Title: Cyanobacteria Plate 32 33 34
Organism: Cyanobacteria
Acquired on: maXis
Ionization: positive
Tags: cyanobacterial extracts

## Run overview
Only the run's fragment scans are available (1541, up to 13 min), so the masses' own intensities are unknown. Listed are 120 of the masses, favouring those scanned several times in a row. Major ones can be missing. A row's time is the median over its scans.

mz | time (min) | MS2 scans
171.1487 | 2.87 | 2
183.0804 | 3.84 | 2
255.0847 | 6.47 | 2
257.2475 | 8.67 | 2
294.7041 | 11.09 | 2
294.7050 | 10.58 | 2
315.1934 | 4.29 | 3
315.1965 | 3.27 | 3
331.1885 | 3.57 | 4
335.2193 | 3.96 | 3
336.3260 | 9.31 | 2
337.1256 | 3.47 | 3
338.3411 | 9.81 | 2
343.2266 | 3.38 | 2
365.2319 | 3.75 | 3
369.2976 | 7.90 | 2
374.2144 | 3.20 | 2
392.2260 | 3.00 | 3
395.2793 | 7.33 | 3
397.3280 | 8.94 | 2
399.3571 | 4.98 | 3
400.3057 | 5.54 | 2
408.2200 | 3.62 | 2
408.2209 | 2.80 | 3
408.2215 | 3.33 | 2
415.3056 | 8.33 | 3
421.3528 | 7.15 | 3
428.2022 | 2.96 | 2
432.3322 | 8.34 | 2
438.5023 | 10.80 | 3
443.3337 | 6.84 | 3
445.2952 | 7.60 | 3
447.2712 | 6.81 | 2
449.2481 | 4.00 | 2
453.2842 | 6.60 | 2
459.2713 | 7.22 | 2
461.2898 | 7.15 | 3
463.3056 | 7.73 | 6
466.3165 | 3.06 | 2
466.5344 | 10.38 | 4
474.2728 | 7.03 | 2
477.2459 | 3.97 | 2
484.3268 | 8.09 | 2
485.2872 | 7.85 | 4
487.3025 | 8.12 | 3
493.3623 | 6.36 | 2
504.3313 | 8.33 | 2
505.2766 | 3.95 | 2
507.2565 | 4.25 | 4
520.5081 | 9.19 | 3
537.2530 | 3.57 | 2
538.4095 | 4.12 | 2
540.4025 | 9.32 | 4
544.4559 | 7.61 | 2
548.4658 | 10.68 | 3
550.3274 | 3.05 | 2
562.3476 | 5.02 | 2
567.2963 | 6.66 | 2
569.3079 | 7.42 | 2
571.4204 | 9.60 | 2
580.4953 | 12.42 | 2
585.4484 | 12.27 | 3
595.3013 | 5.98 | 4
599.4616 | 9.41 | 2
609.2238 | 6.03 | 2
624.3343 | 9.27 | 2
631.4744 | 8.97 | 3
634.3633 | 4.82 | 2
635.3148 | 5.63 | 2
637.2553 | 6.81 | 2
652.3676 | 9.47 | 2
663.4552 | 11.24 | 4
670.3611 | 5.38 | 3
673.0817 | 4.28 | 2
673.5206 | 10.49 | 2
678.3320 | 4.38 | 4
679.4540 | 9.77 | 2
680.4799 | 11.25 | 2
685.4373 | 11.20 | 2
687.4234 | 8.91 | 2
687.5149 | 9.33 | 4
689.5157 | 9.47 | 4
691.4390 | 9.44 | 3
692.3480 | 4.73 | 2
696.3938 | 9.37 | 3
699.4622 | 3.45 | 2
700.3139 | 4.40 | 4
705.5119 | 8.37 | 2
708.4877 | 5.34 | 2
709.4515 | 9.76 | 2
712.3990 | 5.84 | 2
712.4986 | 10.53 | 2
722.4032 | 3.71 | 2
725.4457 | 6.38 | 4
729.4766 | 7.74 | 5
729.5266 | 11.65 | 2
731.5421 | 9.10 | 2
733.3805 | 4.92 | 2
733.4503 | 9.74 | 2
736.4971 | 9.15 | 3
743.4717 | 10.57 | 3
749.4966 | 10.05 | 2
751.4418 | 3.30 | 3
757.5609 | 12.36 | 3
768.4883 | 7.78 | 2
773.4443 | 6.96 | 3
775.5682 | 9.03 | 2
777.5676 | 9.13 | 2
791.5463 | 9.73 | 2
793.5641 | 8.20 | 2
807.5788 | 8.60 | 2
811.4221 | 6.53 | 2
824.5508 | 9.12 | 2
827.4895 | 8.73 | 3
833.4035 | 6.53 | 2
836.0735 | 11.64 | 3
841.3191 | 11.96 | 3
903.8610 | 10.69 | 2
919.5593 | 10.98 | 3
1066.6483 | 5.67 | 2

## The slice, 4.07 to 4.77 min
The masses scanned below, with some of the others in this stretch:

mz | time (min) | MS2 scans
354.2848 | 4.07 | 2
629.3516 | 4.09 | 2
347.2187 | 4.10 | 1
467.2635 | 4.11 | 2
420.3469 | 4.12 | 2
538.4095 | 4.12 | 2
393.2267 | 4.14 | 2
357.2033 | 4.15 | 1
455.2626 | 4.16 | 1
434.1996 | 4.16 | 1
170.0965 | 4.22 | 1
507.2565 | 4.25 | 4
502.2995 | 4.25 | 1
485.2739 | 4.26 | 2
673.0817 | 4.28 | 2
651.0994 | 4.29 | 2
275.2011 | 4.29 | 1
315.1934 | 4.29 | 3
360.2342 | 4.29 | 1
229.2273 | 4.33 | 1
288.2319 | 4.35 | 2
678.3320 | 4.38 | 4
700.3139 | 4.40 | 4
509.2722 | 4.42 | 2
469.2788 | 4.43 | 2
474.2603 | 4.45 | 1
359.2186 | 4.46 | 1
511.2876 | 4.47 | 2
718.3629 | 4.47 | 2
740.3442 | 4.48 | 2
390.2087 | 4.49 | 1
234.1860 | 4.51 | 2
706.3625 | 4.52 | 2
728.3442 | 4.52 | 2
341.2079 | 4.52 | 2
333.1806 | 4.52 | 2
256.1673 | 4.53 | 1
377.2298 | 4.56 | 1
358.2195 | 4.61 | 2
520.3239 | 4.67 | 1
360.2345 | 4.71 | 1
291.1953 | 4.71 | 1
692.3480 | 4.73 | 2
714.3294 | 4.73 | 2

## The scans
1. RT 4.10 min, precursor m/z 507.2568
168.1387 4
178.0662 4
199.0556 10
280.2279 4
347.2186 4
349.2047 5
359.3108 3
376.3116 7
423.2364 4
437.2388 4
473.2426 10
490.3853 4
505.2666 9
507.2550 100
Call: Tentative composition C25H40NaO9+. Another ion of the same compound would help confirm this.

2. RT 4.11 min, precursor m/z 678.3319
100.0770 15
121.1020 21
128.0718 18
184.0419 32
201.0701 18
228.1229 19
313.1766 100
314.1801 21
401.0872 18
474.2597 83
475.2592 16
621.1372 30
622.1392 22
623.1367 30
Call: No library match. Formula: undetermined. Low-mass fragments fit 121.1020 C9H13+.

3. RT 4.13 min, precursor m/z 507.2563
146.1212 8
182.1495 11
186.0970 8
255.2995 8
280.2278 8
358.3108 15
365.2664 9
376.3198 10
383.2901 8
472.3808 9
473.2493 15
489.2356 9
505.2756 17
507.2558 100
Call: Tentative composition C25H40NaO9+. Another ion of the same compound would help confirm this.

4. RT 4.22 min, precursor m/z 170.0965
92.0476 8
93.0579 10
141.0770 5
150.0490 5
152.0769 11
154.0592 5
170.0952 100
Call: Tentative composition C12H12N+.

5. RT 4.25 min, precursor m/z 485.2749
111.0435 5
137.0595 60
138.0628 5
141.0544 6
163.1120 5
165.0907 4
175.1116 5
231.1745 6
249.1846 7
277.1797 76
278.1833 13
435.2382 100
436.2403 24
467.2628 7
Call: Tentative composition C25H41O9+. Another ion of the same compound would help confirm this. (p = 0.82).
Peak assignments:
- 111.0435 C6H7O2+
- 137.0595 C8H9O2+
- 141.0544 C7H9O3+
- 163.1120 C11H15O+
- 165.0907 C10H13O2+
- 175.1116 C12H15O+
- 231.1745 C16H23O+
- 249.1846 C16H25O2+
- 277.1797 C17H25O3+
- 435.2382 C24H35O7+
- 467.2628 C25H39O8+

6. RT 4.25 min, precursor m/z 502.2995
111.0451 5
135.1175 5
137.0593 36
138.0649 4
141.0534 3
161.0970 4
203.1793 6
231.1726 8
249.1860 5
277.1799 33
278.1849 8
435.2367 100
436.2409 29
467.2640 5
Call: Ion C25H44NO9+, likely [M+NH4]+ of C25H40O9; structure open. (p = 0.76).
Peak assignments:
- 111.0451 C6H7O2+
- 135.1175 C10H15+
- 137.0593 C8H9O2+
- 161.0970 C11H13O+
- 203.1793 C15H23+
- 231.1726 C16H23O+
- 249.1860 C16H25O2+
- 277.1799 C17H25O3+
- 435.2367 C24H35O7+
- 467.2640 C25H39O8+

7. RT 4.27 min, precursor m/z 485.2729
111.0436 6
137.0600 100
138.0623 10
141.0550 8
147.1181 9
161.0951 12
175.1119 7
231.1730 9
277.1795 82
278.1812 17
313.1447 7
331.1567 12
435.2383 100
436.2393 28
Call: Appears at about the same time as scan 6, and together they fit one molecule, C25H40O9, as [M+NH4]+ there and [M+H]+ here. That would make the ion C25H41O9+.
Peak assignments:
- 111.0436 C6H7O2+
- 137.0600 C8H9O2+
- 141.0550 C7H9O3+
- 161.0951 C11H13O+
- 175.1119 C12H15O+
- 231.1730 C16H23O+
- 277.1795 C17H25O3+
- 435.2383 C24H35O7+

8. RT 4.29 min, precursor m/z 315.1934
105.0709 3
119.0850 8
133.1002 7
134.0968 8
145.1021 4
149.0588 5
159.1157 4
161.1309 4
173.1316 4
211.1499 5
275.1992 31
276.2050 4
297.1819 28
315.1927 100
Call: Ion C18H28NaO3+, likely [M+Na]+ of C18H28O3; structure open. (p = 0.90).
Peak assignments:
- 105.0709 C8H9+
- 119.0850 C9H11+
- 133.1002 C10H13+
- 145.1021 C11H13+
- 149.0588 C9H9O2+
- 159.1157 C12H15+
- 173.1316 C13H17+
- 297.1819 C18H26NaO2+
- 315.1927 C18H28NaO3+ precursor

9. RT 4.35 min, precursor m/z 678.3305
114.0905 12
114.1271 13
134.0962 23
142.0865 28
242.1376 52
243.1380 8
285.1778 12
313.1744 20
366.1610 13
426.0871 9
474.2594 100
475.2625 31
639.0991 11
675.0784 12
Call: Ion C36H48N5O6S+, likely [M+H]+ of C36H47N5O6S; structure open. (p = 0.81).
Peak assignments:
- 114.0905 C6H12NO+
- 114.1271 C7H16N+
- 134.0962 C9H12N+
- 142.0865 C7H12NO2+
- 242.1376 C12H20NO4+
- 285.1778 C9H25N4O6+
- 426.0871 C19H16N5O5S+

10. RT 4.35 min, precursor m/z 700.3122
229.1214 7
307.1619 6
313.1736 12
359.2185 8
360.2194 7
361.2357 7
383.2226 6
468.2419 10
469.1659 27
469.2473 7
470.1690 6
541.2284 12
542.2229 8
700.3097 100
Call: Appears at about the same time as scan 9, and together they fit one molecule, C36H47N5O6S, as [M+H]+ there and [M+Na]+ here. The ion is then C36H47N5NaO6S+.
Peak assignments:
- 229.1214 C15H17O2+
- 700.3097 C36H47N5NaO6S+ precursor

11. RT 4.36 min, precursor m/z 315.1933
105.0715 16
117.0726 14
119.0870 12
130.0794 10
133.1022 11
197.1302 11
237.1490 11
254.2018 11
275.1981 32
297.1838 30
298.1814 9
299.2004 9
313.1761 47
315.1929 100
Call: Ion C18H28NaO3+, likely [M+Na]+ of C18H28O3; structure open.

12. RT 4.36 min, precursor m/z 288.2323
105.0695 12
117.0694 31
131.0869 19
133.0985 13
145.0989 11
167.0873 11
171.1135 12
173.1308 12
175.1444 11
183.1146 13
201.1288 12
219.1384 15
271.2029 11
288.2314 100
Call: Ion formula C19H30NO+; adduct and structure open. A better scan would help confirm this.

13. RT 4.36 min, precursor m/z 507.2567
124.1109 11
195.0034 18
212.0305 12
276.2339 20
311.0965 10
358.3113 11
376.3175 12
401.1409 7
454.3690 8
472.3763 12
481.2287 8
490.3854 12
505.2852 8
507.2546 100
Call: Appears at about the same time as scan 6, and the two masses fit one molecule, C25H40O9, as [M+NH4]+ there and [M+Na]+ here. That would make the ion C25H40NaO9+.

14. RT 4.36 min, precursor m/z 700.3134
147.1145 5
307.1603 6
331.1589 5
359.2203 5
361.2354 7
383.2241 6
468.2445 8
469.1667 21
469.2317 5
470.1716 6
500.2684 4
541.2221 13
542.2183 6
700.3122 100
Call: Comes out with scan 9, and the two masses fit one molecule, C36H47N5O6S, as [M+H]+ there and [M+Na]+ here. That would make the ion C36H47N5NaO6S+.

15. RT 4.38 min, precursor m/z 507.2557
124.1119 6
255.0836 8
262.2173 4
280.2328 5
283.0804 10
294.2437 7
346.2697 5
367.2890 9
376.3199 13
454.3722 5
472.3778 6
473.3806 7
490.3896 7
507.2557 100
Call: Comes out with scan 6, and together they fit one molecule, C25H40O9, as [M+NH4]+ there and [M+Na]+ here. That would make the ion C25H40NaO9+.

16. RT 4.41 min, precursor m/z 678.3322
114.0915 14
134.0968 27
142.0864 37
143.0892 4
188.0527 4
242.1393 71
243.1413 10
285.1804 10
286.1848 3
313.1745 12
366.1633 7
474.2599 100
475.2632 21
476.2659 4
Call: Ion C36H48N5O6S+, likely [M+H]+ of C36H47N5O6S; structure open. (p = 0.85).
Peak assignments:
- 114.0915 C6H12NO+
- 134.0968 C9H12N+
- 142.0864 C7H12NO2+
- 285.1804 C14H25N2O4+

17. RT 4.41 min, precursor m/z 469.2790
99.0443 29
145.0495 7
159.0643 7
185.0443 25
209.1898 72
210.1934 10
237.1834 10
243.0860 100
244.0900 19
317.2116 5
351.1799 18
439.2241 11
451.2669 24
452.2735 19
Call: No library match. Formula candidates: C23H42NaO8+, score 0.32; C24H38N4NaO4+, score 0.10. Precursor loses H2O to 451.2669. Low-mass fragments fit 99.0443 C5H7O2+.

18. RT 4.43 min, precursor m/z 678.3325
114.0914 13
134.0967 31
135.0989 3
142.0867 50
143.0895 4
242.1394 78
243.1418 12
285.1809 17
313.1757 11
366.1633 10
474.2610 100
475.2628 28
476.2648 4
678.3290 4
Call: Ion C36H48N5O6S+, likely [M+H]+ of C36H47N5O6S; structure open. (p = 0.85).
Peak assignments:
- 114.0914 C6H12NO+
- 134.0967 C9H12N+
- 142.0867 C7H12NO2+
- 285.1809 C14H25N2O4+
- 313.1757 C15H25N2O5+
- 678.3290 C36H48N5O6S+ precursor

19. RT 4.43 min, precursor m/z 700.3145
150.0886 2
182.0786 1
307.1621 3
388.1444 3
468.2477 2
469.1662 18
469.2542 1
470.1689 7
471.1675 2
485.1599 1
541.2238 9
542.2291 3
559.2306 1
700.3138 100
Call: Comes out with scan 9, and together they fit one molecule, C36H47N5O6S, as [M+H]+ there and [M+Na]+ here. So this ion is probably C36H47N5NaO6S+.
Peak assignments:
- 150.0886 C7H13NNaO+
- 182.0786 C7H13NNaO3+
- 700.3138 C36H47N5NaO6S+ precursor

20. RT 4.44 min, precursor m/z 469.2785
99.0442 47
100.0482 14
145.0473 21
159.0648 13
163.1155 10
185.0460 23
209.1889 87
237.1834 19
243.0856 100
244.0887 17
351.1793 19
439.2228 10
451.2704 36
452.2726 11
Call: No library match. Formula candidates: C24H38N4NaO4+, score 0.08.

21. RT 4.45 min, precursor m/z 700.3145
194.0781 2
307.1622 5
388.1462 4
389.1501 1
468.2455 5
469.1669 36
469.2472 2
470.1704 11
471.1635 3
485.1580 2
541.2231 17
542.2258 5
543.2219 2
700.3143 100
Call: Comes out with scan 9, and together they fit one molecule, C36H47N5O6S, as [M+H]+ there and [M+Na]+ here. The ion is then C36H47N5NaO6S+.
Peak assignments:
- 485.1580 C33H25O2S+
- 700.3143 C36H47N5NaO6S+ precursor

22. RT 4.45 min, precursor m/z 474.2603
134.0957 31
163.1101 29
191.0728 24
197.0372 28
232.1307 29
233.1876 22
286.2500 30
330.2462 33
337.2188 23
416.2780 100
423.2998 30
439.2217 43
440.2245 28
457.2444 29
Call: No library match. Formula: undetermined. Precursor loses H2O + NH3 to 439.2217. Low-mass fragments fit 134.0957 C9H12N+.

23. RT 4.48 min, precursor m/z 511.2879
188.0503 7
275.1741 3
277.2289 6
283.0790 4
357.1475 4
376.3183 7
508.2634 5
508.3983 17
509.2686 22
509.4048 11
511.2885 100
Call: Tentative composition C25H44NaO9+. Another ion of the same compound would help confirm this.

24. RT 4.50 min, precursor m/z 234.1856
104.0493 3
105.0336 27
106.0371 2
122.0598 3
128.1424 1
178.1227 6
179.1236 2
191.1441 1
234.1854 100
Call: Tentatively N,N-dibutylbenzamide, CCCCN(CCCC)C(=O)c1ccccc1 (C15H23NO, [M+H]+). (p = 0.51).
Peak assignments:
- 104.0493 C7H6N+
- 105.0336 C7H5O+
- 122.0598 C7H8NO+
- 178.1227 C11H16NO+
- 234.1854 C15H24NO+ precursor
Candidates for C15H23NO [M+H]+, with the chance of each:
- 51% N,N-dibutylbenzamide, CCCCN(CCCC)C(=O)c1ccccc1
- 49% other

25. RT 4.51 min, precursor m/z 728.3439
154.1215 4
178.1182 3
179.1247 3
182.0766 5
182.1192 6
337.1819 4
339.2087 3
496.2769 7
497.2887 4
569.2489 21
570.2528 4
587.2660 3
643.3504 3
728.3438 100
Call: Tentative composition C41H47N5NaO6+. A better scan would help confirm this. (p = 0.68).
Peak assignments:
- 178.1182 C6H16N3O3+
- 182.0766 C4H12N3O5+
- 728.3438 C41H47N5NaO6+ precursor

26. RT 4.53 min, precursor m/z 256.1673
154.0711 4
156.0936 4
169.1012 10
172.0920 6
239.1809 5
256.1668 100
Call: Elutes with scan 24, and the two masses fit one molecule, C15H23NO, as [M+H]+ there and [M+Na]+ here. That would make the ion C15H23NNaO+.

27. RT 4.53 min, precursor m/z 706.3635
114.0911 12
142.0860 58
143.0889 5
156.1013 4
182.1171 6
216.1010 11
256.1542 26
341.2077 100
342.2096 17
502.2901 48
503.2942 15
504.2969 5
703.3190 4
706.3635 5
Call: Tentative composition C41H48N5O6+. Another ion of the same compound would help confirm this. (p = 0.54).
Peak assignments:
- 114.0911 C6H12NO+
- 142.0860 C7H12NO2+
- 182.1171 C10H16NO2+
- 216.1010 C13H14NO2+
- 341.2077 C17H29N2O5+
- 502.2901 C27H40N3O6+
- 706.3635 C41H48N5O6+ precursor

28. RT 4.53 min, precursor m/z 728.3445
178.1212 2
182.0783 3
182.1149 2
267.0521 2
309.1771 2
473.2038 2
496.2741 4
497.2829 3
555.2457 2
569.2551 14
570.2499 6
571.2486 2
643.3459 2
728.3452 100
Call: Tentative composition C41H47N5NaO6+. A better scan would help confirm this. (p = 0.69).
Peak assignments:
- 182.0783 C7H13NNaO3+
- 182.1149 C8H17NNaO2+
- 728.3452 C41H47N5NaO6+ precursor

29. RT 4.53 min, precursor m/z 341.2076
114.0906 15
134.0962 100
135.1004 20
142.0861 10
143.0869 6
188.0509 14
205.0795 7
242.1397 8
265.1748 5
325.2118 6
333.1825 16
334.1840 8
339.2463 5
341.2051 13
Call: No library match. Formula candidates: C17H29N2O5+, score 0.13. Low-mass fragments fit 134.0962 C9H12N+.

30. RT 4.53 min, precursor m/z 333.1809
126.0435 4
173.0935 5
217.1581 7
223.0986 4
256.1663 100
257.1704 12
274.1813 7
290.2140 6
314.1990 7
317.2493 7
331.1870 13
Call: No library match. Formula candidates: C18H25N2O4+, score 0.21.

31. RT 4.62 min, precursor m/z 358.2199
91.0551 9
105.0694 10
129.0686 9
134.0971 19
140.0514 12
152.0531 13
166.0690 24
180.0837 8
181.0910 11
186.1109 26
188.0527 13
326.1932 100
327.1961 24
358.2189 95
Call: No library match. Formula candidates: C22H32NOS+, score 0.25. Precursor loses CH4O to 326.1932. Low-mass fragments fit 134.0971 C9H12N+, 105.0694 C8H9+, 91.0551 C7H7+.

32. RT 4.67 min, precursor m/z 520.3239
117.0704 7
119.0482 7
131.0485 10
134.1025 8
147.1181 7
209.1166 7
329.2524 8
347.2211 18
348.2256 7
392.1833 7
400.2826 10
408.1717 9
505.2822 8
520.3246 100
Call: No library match. Formula: undetermined. Low-mass fragments fit 117.0704 C9H9+.

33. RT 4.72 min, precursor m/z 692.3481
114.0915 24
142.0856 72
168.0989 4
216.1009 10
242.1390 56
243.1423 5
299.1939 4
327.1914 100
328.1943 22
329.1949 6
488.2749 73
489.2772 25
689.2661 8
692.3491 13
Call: Ion C37H50N5O6S+, likely [M+H]+ of C37H49N5O6S; structure open. Another ion of the same compound would help confirm this. (p = 0.72).
Peak assignments:
- 114.0915 C6H12NO+
- 142.0856 C7H12NO2+
- 216.1009 C13H14NO2+
- 327.1914 C16H27N2O5+
- 692.3491 C37H50N5O6S+ precursor

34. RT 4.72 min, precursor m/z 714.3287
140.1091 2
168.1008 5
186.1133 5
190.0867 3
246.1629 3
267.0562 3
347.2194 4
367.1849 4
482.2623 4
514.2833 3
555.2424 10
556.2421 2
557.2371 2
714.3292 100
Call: Appears at about the same time as scan 33, and the two masses fit one molecule, C37H49N5O6S, as [M+H]+ there and [M+Na]+ here. The ion is then C37H49N5NaO6S+.
Peak assignments:
- 186.1133 C9H16NO3+
- 190.0867 C11H12NO2+
- 246.1629 C11H24N3OS+
- 714.3292 C37H49N5NaO6S+ precursor

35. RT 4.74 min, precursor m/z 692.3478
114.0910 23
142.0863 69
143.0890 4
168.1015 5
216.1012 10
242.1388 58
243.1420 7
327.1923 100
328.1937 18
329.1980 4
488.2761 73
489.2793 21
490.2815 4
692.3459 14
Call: Ion C37H50N5O6S+, likely [M+H]+ of C37H49N5O6S; structure open. Another ion of the same compound would help confirm this. (p = 0.72).
Peak assignments:
- 114.0910 C6H12NO+
- 142.0863 C7H12NO2+
- 168.1015 C9H14NO2+
- 216.1012 C13H14NO2+
- 327.1923 C16H27N2O5+
- 692.3459 C37H50N5O6S+ precursor

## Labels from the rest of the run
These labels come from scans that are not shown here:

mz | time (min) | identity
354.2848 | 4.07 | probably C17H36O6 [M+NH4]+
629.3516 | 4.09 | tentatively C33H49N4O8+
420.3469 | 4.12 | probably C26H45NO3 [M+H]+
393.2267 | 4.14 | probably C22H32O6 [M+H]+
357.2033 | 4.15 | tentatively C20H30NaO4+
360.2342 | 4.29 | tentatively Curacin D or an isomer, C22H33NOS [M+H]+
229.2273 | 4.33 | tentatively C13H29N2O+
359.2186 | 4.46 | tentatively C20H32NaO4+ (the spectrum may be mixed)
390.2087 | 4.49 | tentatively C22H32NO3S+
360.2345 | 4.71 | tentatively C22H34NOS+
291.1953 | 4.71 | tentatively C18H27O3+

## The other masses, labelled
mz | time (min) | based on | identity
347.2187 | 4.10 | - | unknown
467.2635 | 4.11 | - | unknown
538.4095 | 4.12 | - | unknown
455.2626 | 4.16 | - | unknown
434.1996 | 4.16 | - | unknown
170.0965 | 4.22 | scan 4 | tentatively C12H12N+
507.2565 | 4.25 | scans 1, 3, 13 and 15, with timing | probably [M+Na]+ of the molecule that gives 502.2995 (C25H40O9)
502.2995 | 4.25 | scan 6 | probably C25H40O9 [M+NH4]+
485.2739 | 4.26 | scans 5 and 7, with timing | probably [M+H]+ of the molecule that gives 502.2995 (C25H40O9)
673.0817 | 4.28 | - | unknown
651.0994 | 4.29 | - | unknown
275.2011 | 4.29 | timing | probably [M+H-H2O]+ of the molecule that gives 315.1934 (C18H28O3)
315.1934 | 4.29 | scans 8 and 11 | probably C18H28O3 [M+Na]+
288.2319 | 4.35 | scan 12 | probably C19H30NO+
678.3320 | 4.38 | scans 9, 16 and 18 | probably C36H47N5O6S [M+H]+
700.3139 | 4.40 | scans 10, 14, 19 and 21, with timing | probably [M+Na]+ of the molecule that gives 678.3320 (C36H47N5O6S)
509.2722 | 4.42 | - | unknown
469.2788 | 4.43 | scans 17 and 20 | unknown
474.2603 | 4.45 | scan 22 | unknown
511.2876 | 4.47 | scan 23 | tentatively C25H44NaO9+
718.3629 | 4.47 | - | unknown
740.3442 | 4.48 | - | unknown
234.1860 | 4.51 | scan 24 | tentatively N,N-dibutylbenzamide, C15H23NO [M+H]+, usually a lab contaminant
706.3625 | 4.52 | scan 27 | tentatively C41H48N5O6+
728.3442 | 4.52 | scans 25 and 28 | tentatively C41H47N5NaO6+
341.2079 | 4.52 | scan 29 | unknown
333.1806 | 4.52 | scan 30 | unknown
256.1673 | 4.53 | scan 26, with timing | probably [M+Na]+ of the molecule that gives 234.1860 (tentatively N,N-dibutylbenzamide), usually a lab contaminant
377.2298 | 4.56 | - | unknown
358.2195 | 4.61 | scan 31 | unknown
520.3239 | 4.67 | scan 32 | unknown
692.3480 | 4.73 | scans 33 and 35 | probably C37H49N5O6S [M+H]+
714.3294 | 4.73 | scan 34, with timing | probably [M+Na]+ of the molecule that gives 692.3480 (C37H49N5O6S)

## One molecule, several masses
- At 4.25 min, 3 masses probably come from one molecule, C25H40O9: 502.2995 [M+NH4]+, 485.2739 [M+H]+ and 507.2565 [M+Na]+.
- At 4.29 min, 2 masses probably come from one molecule, C18H28O3: 315.1934 [M+Na]+ and 275.2011 [M+H-H2O]+.
- At 4.38 min, 2 masses probably come from one molecule, C36H47N5O6S: 678.3320 [M+H]+ and 700.3139 [M+Na]+.
- At 4.51 min, 2 masses probably come from one molecule, tentatively N,N-dibutylbenzamide (C15H23NO), usually a lab contaminant: 234.1860 [M+H]+ and 256.1673 [M+Na]+.
- At 4.73 min, 2 masses probably come from one molecule, C37H49N5O6S: 692.3480 [M+H]+ and 714.3294 [M+Na]+.